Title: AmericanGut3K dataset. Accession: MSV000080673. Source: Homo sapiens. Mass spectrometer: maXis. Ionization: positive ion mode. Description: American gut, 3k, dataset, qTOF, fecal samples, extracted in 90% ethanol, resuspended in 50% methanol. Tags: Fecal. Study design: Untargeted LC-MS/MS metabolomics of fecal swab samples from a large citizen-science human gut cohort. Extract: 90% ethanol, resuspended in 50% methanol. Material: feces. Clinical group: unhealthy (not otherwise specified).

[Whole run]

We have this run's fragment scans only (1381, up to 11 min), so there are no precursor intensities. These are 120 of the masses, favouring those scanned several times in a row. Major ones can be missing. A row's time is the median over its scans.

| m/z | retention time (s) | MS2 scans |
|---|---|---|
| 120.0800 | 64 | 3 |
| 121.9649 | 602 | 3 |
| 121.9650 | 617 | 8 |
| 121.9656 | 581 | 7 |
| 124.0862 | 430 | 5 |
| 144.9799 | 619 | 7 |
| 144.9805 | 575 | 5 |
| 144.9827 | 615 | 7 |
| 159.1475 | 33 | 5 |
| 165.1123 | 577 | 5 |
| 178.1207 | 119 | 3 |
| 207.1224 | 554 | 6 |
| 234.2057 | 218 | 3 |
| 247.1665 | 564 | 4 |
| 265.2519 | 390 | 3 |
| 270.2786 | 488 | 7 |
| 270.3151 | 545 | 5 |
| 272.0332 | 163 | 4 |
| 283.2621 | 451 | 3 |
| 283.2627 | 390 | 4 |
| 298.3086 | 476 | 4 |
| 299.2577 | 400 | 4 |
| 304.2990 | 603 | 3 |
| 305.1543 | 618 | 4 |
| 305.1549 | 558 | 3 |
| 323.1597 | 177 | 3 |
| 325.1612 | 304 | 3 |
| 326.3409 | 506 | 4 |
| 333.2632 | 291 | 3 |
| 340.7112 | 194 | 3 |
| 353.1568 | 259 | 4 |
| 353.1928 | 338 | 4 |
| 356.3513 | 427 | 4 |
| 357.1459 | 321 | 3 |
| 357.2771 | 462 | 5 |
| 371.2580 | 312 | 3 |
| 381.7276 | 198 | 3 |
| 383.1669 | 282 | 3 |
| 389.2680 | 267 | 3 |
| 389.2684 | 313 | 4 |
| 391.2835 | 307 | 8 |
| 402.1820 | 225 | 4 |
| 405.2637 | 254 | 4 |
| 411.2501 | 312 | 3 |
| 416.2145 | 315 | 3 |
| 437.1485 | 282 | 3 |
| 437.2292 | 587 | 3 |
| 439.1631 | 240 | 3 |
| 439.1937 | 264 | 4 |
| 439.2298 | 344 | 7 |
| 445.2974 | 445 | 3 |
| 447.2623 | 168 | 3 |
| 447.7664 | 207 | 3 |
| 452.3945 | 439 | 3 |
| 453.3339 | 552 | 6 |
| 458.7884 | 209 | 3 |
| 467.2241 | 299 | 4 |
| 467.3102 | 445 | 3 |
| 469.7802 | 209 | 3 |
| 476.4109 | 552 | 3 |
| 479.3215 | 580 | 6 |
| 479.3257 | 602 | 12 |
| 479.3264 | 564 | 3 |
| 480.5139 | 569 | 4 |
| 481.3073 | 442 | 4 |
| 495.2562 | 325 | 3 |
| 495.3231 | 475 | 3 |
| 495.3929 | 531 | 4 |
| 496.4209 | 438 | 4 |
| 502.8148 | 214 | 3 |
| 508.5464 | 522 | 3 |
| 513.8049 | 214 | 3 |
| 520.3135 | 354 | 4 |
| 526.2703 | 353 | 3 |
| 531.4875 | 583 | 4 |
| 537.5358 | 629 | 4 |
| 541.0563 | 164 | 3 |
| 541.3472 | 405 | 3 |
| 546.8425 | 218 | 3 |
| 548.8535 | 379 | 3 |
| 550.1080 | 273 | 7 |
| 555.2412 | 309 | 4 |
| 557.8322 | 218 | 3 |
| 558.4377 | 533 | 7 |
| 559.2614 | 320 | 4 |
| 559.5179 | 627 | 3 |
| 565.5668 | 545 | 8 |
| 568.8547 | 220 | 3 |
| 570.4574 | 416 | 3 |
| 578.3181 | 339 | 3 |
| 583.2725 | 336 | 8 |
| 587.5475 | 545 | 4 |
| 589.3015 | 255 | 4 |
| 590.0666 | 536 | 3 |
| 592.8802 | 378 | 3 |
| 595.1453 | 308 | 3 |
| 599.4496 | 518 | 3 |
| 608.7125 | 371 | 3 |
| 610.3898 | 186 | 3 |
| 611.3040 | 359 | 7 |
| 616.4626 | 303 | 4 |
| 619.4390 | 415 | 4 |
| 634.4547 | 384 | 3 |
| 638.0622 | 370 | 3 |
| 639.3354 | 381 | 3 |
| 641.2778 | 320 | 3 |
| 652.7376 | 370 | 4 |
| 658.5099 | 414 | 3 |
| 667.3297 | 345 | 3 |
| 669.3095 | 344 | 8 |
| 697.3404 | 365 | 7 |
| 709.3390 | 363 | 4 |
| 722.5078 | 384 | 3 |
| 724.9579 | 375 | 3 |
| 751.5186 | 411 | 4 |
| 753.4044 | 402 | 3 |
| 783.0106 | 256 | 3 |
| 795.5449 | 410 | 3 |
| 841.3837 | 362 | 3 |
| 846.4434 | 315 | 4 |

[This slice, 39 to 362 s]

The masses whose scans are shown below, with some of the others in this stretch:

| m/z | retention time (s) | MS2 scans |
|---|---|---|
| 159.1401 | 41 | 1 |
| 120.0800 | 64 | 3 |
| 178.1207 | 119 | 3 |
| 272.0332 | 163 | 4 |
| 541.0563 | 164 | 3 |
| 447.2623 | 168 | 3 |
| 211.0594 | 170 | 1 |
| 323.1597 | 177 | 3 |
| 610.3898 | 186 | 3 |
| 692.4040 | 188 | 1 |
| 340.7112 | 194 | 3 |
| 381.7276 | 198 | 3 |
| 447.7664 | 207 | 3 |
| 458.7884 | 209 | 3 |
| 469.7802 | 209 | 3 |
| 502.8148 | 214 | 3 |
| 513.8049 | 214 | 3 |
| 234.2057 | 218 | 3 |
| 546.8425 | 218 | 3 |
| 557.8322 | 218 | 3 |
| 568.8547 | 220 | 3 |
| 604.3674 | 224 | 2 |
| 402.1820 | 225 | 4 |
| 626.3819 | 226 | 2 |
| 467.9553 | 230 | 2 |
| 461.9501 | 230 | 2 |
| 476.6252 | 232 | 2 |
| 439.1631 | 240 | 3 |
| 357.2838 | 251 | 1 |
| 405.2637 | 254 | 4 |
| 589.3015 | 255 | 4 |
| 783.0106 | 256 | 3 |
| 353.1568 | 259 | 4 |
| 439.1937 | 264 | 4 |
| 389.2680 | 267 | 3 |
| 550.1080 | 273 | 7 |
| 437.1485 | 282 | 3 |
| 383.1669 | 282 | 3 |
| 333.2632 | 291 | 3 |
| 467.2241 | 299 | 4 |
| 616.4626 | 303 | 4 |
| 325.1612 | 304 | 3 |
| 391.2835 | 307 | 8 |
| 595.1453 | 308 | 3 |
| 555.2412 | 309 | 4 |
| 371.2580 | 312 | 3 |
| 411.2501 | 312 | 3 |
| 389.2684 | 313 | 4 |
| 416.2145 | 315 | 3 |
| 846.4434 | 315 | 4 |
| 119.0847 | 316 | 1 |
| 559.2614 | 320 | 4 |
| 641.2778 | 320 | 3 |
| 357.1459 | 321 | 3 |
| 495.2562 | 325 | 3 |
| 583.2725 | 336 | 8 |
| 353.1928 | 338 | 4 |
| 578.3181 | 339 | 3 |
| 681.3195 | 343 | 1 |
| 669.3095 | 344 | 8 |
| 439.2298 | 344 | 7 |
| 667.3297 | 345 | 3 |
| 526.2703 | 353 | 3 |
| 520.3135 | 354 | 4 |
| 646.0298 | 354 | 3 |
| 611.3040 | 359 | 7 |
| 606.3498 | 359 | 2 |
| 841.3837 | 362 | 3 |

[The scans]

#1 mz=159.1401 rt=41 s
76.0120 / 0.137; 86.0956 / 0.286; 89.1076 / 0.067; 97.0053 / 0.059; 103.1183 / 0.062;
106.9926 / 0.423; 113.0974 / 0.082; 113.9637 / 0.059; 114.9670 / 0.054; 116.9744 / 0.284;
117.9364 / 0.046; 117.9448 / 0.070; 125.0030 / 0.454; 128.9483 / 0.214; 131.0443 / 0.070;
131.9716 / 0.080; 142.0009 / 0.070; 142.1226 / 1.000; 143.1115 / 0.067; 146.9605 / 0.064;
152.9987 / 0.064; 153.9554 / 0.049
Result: Formula: undetermined. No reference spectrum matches.

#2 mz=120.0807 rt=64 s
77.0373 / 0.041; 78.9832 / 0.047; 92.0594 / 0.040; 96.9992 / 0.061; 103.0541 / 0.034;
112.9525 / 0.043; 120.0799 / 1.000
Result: Composition C8H10N+; not identified further.

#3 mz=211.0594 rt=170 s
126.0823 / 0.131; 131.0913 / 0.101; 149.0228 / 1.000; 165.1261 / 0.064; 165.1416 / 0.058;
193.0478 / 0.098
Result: Likely formula C10H10O5 ([M+H]+, ion C10H11O5+).
Assigned peaks:
- 149.0228 = C8H5O3+ (loss of C2H6O2)
Structure candidates for C10H10O5 [M+H]+, most likely first:
- O=C(O)c1ccccc1C(=O)OCCO: 0.20
- 4-[(2-hydroxyethoxy)carbonyl]benzoic acid, O=C(O)c1ccc(C(=O)OCCO)cc1: 0.05
- none of these: 0.75

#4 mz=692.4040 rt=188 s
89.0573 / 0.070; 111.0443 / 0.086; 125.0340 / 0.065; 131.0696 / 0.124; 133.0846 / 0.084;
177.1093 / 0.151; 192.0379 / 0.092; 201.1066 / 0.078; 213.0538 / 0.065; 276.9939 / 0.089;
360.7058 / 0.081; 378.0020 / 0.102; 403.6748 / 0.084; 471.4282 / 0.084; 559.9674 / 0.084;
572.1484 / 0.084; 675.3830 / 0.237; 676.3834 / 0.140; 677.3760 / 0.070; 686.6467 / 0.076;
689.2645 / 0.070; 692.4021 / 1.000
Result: Ion formula probably C30H62NO16+. This scan alone may not settle the call.

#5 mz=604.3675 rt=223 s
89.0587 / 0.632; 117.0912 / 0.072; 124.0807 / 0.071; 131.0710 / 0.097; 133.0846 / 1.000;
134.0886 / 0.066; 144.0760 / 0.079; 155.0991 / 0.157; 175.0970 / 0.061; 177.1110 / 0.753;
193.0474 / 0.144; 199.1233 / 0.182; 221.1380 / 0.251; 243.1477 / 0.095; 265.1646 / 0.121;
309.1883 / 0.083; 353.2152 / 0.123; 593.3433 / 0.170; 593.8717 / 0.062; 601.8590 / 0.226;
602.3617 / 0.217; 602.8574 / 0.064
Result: Ion formula probably C30H54NO11+. This scan alone may not settle the call.

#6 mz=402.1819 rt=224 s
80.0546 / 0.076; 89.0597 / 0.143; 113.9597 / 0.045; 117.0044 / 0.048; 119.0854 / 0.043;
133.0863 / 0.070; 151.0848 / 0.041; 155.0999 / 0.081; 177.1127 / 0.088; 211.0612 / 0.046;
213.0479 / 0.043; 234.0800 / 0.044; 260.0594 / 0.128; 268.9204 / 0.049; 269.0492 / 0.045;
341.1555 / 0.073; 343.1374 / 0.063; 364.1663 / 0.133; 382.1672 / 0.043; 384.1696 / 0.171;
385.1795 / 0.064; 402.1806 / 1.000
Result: Ion formula probably C21H25FN3O4+.
Assigned peaks:
- 402.1806 = precursor
- 385.1795 = C21H24FN3O3+•
- 384.1696 = C21H23FN3O3+ (loss of H2O)
- 269.0492 = C15H8FNO3+•
- 260.0594 = C13H9FN2O3+•
- 234.0800 = C12H11FN2O2+•
- 211.0612 = C13H9NO2+•
- 119.0854 = C9H11+
Structure candidates for C21H24FN3O4 [M+H]+, most likely first:
- CC(=O)NC1CCCCN(c2cc3c(cc2F)c(=O)c(C(=O)O)cn3C2CC2)C1 (in silico): 0.11
- none of these: 0.89

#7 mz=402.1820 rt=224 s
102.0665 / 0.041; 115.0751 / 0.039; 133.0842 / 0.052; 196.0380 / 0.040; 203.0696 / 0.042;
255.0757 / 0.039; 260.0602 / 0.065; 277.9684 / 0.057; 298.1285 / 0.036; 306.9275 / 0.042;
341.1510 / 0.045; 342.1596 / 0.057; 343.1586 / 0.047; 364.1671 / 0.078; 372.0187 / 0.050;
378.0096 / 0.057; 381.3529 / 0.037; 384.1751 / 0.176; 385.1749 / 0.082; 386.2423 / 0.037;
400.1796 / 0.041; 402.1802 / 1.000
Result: Ion formula probably C21H25FN3O4+.

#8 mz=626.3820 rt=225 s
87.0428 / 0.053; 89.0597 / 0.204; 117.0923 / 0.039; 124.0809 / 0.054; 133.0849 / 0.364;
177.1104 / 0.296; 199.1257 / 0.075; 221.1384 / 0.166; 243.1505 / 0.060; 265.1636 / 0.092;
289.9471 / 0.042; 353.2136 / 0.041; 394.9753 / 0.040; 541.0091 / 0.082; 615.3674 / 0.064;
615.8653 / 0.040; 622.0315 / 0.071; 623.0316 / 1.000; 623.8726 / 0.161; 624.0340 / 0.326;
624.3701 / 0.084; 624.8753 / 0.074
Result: Fragments with one fitting formula: 89.0597 C4H9O2+, 87.0428 C4H7O2+. Formula: undetermined. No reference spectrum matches.

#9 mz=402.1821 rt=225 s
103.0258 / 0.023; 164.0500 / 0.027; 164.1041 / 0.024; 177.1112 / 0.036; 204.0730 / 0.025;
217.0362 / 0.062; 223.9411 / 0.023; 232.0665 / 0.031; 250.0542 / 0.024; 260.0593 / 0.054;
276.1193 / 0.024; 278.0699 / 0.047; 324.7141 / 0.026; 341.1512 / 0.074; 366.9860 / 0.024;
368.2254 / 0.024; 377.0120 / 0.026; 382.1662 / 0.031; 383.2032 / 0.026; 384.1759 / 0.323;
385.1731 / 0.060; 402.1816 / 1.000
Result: Ion formula probably C21H25FN3O4+.

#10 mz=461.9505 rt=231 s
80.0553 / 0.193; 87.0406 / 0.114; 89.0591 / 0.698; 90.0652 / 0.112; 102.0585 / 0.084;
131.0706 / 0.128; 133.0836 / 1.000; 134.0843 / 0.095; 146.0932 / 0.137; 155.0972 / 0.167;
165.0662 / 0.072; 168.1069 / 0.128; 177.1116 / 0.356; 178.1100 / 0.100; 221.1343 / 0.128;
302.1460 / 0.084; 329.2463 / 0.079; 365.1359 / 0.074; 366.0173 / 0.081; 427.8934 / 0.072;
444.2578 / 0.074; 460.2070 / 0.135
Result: Fragments with one fitting formula: 131.0706 C6H11O3+, 89.0591 C4H9O2+. Formula: undetermined. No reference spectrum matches.

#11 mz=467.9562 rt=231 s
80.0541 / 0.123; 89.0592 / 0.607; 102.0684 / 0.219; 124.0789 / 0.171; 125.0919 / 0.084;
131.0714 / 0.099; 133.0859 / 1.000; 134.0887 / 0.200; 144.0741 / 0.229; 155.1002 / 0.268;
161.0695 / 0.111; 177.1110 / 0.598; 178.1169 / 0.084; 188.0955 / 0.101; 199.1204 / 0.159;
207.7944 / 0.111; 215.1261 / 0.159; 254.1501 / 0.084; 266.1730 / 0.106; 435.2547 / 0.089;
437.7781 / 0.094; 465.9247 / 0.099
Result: Fragments with one fitting formula: 133.0859 C6H13O3+, 89.0592 C4H9O2+. Formula: undetermined. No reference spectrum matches.

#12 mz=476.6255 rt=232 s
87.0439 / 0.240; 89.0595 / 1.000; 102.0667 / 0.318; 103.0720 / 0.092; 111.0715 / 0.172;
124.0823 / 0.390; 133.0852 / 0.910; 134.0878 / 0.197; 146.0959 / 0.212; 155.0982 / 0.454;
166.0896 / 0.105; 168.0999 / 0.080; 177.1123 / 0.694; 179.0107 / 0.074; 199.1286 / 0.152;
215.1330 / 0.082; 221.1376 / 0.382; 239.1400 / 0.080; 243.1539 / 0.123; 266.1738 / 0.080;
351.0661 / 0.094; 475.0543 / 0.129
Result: Fragments with one fitting formula: 146.0959 C10H12N+, 89.0595 C4H9O2+, 87.0439 C4H7O2+. Formula: undetermined. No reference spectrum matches.

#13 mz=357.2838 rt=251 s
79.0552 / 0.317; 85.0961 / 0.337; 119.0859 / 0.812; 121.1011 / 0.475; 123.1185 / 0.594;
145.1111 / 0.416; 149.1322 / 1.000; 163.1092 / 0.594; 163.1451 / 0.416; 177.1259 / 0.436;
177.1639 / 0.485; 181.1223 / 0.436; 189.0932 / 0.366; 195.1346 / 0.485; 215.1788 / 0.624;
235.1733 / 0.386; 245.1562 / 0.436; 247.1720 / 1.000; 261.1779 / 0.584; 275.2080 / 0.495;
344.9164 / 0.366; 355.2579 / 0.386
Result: Fragments with one fitting formula: 149.1322 C11H17+, 121.1011 C9H13+, 119.0859 C9H11+. Formula: undetermined. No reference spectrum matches.

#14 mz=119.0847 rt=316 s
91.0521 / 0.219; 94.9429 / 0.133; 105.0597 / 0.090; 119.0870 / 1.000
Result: Ion formula probably C9H11+. This scan alone may not settle the call.

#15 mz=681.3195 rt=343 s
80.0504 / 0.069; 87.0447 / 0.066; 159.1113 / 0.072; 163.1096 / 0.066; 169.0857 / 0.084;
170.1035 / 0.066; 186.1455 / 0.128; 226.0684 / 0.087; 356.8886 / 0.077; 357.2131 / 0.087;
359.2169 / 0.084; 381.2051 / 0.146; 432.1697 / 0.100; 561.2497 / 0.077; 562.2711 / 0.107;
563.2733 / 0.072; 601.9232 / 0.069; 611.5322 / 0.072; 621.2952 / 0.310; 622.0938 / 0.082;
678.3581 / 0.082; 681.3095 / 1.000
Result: Neutral losses: C2H4O2 to 621.2952, C12H20O10 to 357.2131. Fragments with one fitting formula: 87.0447 C4H7O2+. Formula: undetermined. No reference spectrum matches.

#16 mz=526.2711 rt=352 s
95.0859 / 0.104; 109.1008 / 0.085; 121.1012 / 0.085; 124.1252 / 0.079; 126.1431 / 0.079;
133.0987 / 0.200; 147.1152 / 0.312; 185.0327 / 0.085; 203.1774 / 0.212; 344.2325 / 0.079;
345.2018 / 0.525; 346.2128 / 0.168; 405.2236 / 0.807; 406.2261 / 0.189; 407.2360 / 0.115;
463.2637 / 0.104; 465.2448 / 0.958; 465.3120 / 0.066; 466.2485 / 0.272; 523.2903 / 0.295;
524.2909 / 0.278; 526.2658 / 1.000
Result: Fragments with one fitting formula: 121.1012 C9H13+, 109.1008 C8H13+, 95.0859 C7H11+. Formula: undetermined. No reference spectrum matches.

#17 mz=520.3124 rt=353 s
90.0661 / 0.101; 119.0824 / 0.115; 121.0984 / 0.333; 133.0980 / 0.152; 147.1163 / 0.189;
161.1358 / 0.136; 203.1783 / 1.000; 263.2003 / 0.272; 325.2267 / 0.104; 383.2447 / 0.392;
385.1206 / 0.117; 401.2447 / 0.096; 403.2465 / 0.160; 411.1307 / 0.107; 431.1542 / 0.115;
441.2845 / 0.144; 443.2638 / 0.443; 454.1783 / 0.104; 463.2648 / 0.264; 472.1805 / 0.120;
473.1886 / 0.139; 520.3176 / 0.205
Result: Ion formula probably C25H46NO10+.
Assigned peaks:
- 443.2638 = C23H39O8+ (loss of C2H7NO2)
- 441.2845 = C24H41O7+ (loss of CH5NO3)
- 403.2465 = C24H35O5+
- 383.2447 = C24H33NO3+•
- 263.2003 = C17H27O2+
- 203.1783 = C15H23+
- 147.1163 = C11H15+

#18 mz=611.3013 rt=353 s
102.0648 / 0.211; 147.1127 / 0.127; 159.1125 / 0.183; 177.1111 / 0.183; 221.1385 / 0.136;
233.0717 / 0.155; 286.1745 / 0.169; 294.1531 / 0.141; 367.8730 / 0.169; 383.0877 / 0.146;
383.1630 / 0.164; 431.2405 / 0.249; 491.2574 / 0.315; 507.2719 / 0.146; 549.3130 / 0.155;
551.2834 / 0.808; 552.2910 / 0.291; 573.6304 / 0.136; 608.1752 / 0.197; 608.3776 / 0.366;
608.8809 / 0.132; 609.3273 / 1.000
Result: Ion formula probably C29H48NaO12+. This scan alone may not settle the call.

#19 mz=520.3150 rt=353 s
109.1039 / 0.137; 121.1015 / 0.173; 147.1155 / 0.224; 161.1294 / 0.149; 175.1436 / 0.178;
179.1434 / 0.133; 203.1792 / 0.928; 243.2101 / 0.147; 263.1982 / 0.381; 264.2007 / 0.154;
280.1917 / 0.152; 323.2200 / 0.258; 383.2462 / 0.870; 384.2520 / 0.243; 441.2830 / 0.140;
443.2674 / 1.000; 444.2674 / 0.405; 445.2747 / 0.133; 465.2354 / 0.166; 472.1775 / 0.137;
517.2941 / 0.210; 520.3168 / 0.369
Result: Ion formula probably C25H46NO10+. This scan alone may not settle the call.

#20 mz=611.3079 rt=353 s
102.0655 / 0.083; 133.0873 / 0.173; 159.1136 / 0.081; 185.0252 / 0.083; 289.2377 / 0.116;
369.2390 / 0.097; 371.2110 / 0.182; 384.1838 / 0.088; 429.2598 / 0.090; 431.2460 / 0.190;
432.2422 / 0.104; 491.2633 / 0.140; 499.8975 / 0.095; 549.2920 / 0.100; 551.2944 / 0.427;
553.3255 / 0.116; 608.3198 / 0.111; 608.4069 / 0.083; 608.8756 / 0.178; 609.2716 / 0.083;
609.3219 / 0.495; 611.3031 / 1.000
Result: Ion formula probably C29H48NaO12+. This scan alone may not settle the call.

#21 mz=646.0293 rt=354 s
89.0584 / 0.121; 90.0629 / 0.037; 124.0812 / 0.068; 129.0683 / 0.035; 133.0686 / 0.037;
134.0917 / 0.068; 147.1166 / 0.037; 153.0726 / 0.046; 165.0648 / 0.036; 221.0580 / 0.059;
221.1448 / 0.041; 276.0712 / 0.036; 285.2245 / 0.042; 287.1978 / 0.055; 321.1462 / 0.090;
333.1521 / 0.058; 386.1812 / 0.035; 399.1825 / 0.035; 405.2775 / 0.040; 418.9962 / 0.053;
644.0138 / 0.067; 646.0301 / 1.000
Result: Fragments with one fitting formula: 147.1166 C11H15+. Formula: undetermined. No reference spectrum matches.

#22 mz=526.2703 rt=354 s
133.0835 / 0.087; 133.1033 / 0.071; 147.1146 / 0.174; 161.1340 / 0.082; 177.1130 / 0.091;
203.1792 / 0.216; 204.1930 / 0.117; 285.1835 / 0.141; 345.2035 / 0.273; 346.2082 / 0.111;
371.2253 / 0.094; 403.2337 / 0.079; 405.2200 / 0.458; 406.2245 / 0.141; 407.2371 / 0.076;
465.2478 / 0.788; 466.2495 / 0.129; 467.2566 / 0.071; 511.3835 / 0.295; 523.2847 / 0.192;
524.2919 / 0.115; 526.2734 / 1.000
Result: Formula: undetermined. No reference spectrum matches.

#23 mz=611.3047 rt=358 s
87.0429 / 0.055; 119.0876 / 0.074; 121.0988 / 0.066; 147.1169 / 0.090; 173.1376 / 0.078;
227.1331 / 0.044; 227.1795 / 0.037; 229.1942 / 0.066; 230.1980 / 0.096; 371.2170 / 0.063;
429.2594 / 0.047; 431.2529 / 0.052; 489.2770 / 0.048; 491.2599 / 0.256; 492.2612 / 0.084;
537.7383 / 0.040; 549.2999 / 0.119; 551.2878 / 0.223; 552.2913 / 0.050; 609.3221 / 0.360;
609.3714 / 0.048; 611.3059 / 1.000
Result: Ion formula probably C29H48NaO12+. This scan alone may not settle the call.

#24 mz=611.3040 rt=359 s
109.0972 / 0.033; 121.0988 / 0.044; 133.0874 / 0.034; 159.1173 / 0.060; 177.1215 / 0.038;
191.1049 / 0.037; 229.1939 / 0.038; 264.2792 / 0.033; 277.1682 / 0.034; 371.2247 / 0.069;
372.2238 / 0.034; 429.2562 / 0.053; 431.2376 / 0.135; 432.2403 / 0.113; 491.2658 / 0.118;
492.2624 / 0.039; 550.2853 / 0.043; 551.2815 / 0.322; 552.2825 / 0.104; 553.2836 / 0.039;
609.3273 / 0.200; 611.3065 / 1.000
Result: Ion formula probably C29H48NaO12+. This scan alone may not settle the call.
Assigned peaks:
- 611.3065 = precursor
- 551.2815 = C27H44NaO10+ (loss of C2H4O2)
- 491.2658 = C27H39O8+
- 431.2376 = C23H36NaO6+
- 371.2247 = C16H35O9+
- 229.1939 = C17H25+
- 191.1049 = C10H16NaO2+
- 159.1173 = C12H15+

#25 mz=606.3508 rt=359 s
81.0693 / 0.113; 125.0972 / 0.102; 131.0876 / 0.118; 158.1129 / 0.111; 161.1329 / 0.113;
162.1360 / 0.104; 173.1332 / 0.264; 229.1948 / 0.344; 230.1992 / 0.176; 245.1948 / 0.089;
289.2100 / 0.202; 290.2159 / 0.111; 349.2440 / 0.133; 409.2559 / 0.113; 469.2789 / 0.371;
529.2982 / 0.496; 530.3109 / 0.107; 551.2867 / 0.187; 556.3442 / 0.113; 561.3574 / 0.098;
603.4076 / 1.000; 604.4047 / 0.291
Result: Ion formula probably C29H52NO12+. This scan alone may not settle the call.

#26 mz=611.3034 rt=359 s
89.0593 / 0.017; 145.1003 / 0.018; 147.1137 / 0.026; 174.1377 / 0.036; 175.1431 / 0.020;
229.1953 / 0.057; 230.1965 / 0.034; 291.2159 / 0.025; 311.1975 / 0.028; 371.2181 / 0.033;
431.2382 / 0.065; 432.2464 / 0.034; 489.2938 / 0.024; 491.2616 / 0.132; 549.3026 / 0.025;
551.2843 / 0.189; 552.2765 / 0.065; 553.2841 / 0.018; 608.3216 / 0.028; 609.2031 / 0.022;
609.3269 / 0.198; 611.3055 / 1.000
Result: Likely formula C29H48O12 ([M+Na]+, ion C29H48NaO12+). This scan alone may not settle the call.
Assigned peaks:
- 611.3055 = precursor
- 549.3026 = C28H46NaO9+ (loss of CH2O3)
- 432.2464 = C23H37NaO6+•
- 431.2382 = C23H36NaO6+
- 371.2181 = C21H32NaO4+
- 311.1975 = C19H28NaO2+
- 291.2159 = C15H31O5+
- 229.1953 = C17H25+
- 145.1003 = C11H13+
- 89.0593 = C4H9O2+

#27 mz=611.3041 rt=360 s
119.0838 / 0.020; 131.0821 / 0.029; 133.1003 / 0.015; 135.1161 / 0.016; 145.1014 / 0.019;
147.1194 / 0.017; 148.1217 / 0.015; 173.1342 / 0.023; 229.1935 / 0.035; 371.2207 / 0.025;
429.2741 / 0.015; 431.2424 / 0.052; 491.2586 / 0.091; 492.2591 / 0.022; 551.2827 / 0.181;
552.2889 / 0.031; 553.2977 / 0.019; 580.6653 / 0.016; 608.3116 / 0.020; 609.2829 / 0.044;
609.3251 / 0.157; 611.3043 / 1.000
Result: Ion formula probably C29H48NaO12+. This scan alone may not settle the call.
Assigned peaks:
- 611.3043 = precursor
- 551.2827 = C27H44NaO10+ (loss of C2H4O2)
- 491.2586 = C25H40NaO8+
- 371.2207 = C21H32NaO4+
- 145.1014 = C11H13+
- 135.1161 = C10H15+
- 133.1003 = C10H13+

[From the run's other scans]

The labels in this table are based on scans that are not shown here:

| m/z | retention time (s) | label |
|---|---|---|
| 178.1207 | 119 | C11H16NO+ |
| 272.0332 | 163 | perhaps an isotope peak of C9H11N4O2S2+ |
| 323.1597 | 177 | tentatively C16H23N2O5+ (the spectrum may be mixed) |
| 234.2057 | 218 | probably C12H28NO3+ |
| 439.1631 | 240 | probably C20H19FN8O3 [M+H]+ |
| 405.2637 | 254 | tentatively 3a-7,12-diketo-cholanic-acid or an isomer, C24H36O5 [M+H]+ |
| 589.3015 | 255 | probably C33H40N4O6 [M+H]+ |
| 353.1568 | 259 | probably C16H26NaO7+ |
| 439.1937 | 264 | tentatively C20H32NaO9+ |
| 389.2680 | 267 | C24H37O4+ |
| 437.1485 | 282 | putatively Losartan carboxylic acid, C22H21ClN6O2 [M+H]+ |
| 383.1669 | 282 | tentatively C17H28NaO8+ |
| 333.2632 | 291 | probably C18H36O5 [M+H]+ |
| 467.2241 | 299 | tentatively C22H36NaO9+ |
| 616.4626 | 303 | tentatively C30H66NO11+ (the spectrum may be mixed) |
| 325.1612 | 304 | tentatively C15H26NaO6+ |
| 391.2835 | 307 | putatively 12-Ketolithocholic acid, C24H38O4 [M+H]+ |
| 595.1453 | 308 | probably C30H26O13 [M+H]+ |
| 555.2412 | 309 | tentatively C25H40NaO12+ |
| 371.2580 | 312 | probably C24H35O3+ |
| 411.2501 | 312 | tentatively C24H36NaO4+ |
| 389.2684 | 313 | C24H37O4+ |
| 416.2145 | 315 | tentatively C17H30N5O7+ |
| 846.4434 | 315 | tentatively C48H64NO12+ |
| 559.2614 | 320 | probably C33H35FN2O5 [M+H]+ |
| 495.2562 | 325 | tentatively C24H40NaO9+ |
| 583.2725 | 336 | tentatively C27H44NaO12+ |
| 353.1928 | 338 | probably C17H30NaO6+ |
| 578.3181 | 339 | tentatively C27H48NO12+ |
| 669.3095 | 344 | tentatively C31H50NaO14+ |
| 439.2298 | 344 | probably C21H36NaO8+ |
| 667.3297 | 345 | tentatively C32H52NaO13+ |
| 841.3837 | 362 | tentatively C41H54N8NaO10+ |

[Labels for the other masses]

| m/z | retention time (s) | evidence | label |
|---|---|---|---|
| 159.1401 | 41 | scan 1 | unassigned |
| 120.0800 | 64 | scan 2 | probably C8H10N+ |
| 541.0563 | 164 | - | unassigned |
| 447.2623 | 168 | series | likely an ethoxylated polymer, in a series 44.026 Da apart in neutral mass |
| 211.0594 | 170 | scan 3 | probably C10H10O5 [M+H]+ |
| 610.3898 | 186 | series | likely an ethoxylated polymer, in a series 44.026 Da apart in neutral mass |
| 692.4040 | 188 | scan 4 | tentatively C30H62NO16+ |
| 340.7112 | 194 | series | likely an ethoxylated polymer, in a series 44.026 Da apart in neutral mass |
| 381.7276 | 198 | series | likely an ethoxylated polymer, in a series 44.026 Da apart in neutral mass |
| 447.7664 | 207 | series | likely an ethoxylated polymer, in a series 44.026 Da apart in neutral mass |
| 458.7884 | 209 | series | likely an ethoxylated polymer, in a series 44.026 Da apart in neutral mass |
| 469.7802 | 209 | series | likely an ethoxylated polymer, in a series 44.026 Da apart in neutral mass |
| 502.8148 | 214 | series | likely an ethoxylated polymer, in a series 44.026 Da apart in neutral mass |
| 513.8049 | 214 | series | likely an ethoxylated polymer, in a series 44.026 Da apart in neutral mass |
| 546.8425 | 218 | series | likely an ethoxylated polymer, in a series 44.026 Da apart in neutral mass |
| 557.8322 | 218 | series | likely an ethoxylated polymer, in a series 44.026 Da apart in neutral mass |
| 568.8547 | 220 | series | likely an ethoxylated polymer, in a series 44.026 Da apart in neutral mass |
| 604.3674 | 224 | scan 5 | tentatively C30H54NO11+, in a PEG-type series, so probably a contaminant |
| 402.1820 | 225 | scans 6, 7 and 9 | tentatively C21H25FN3O4+ |
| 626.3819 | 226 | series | likely an ethoxylated polymer, in a series 44.026 Da apart in neutral mass |
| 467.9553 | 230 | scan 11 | unassigned |
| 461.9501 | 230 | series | likely an ethoxylated polymer, in a series 44.026 Da apart in neutral mass |
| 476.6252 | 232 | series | likely an ethoxylated polymer, in a series 44.026 Da apart in neutral mass |
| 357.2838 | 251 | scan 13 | unassigned |
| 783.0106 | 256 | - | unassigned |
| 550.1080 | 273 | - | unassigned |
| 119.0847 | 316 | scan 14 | tentatively C9H11+ |
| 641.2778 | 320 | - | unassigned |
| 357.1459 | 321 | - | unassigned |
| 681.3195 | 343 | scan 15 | unassigned |
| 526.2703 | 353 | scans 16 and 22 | unassigned |
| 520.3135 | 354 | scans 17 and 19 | tentatively C25H46NO10+ |
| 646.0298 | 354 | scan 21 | unassigned |
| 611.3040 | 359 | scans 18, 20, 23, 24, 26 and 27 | probably C29H48O12 [M+Na]+ |
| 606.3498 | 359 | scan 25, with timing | probably [M+NH4]+ of the molecule that gives 611.3040 (C29H48O12) |

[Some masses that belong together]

- At 359 s, 2 masses probably come from one molecule, C29H48O12: 611.3040 [M+Na]+ and 606.3498 [M+NH4]+.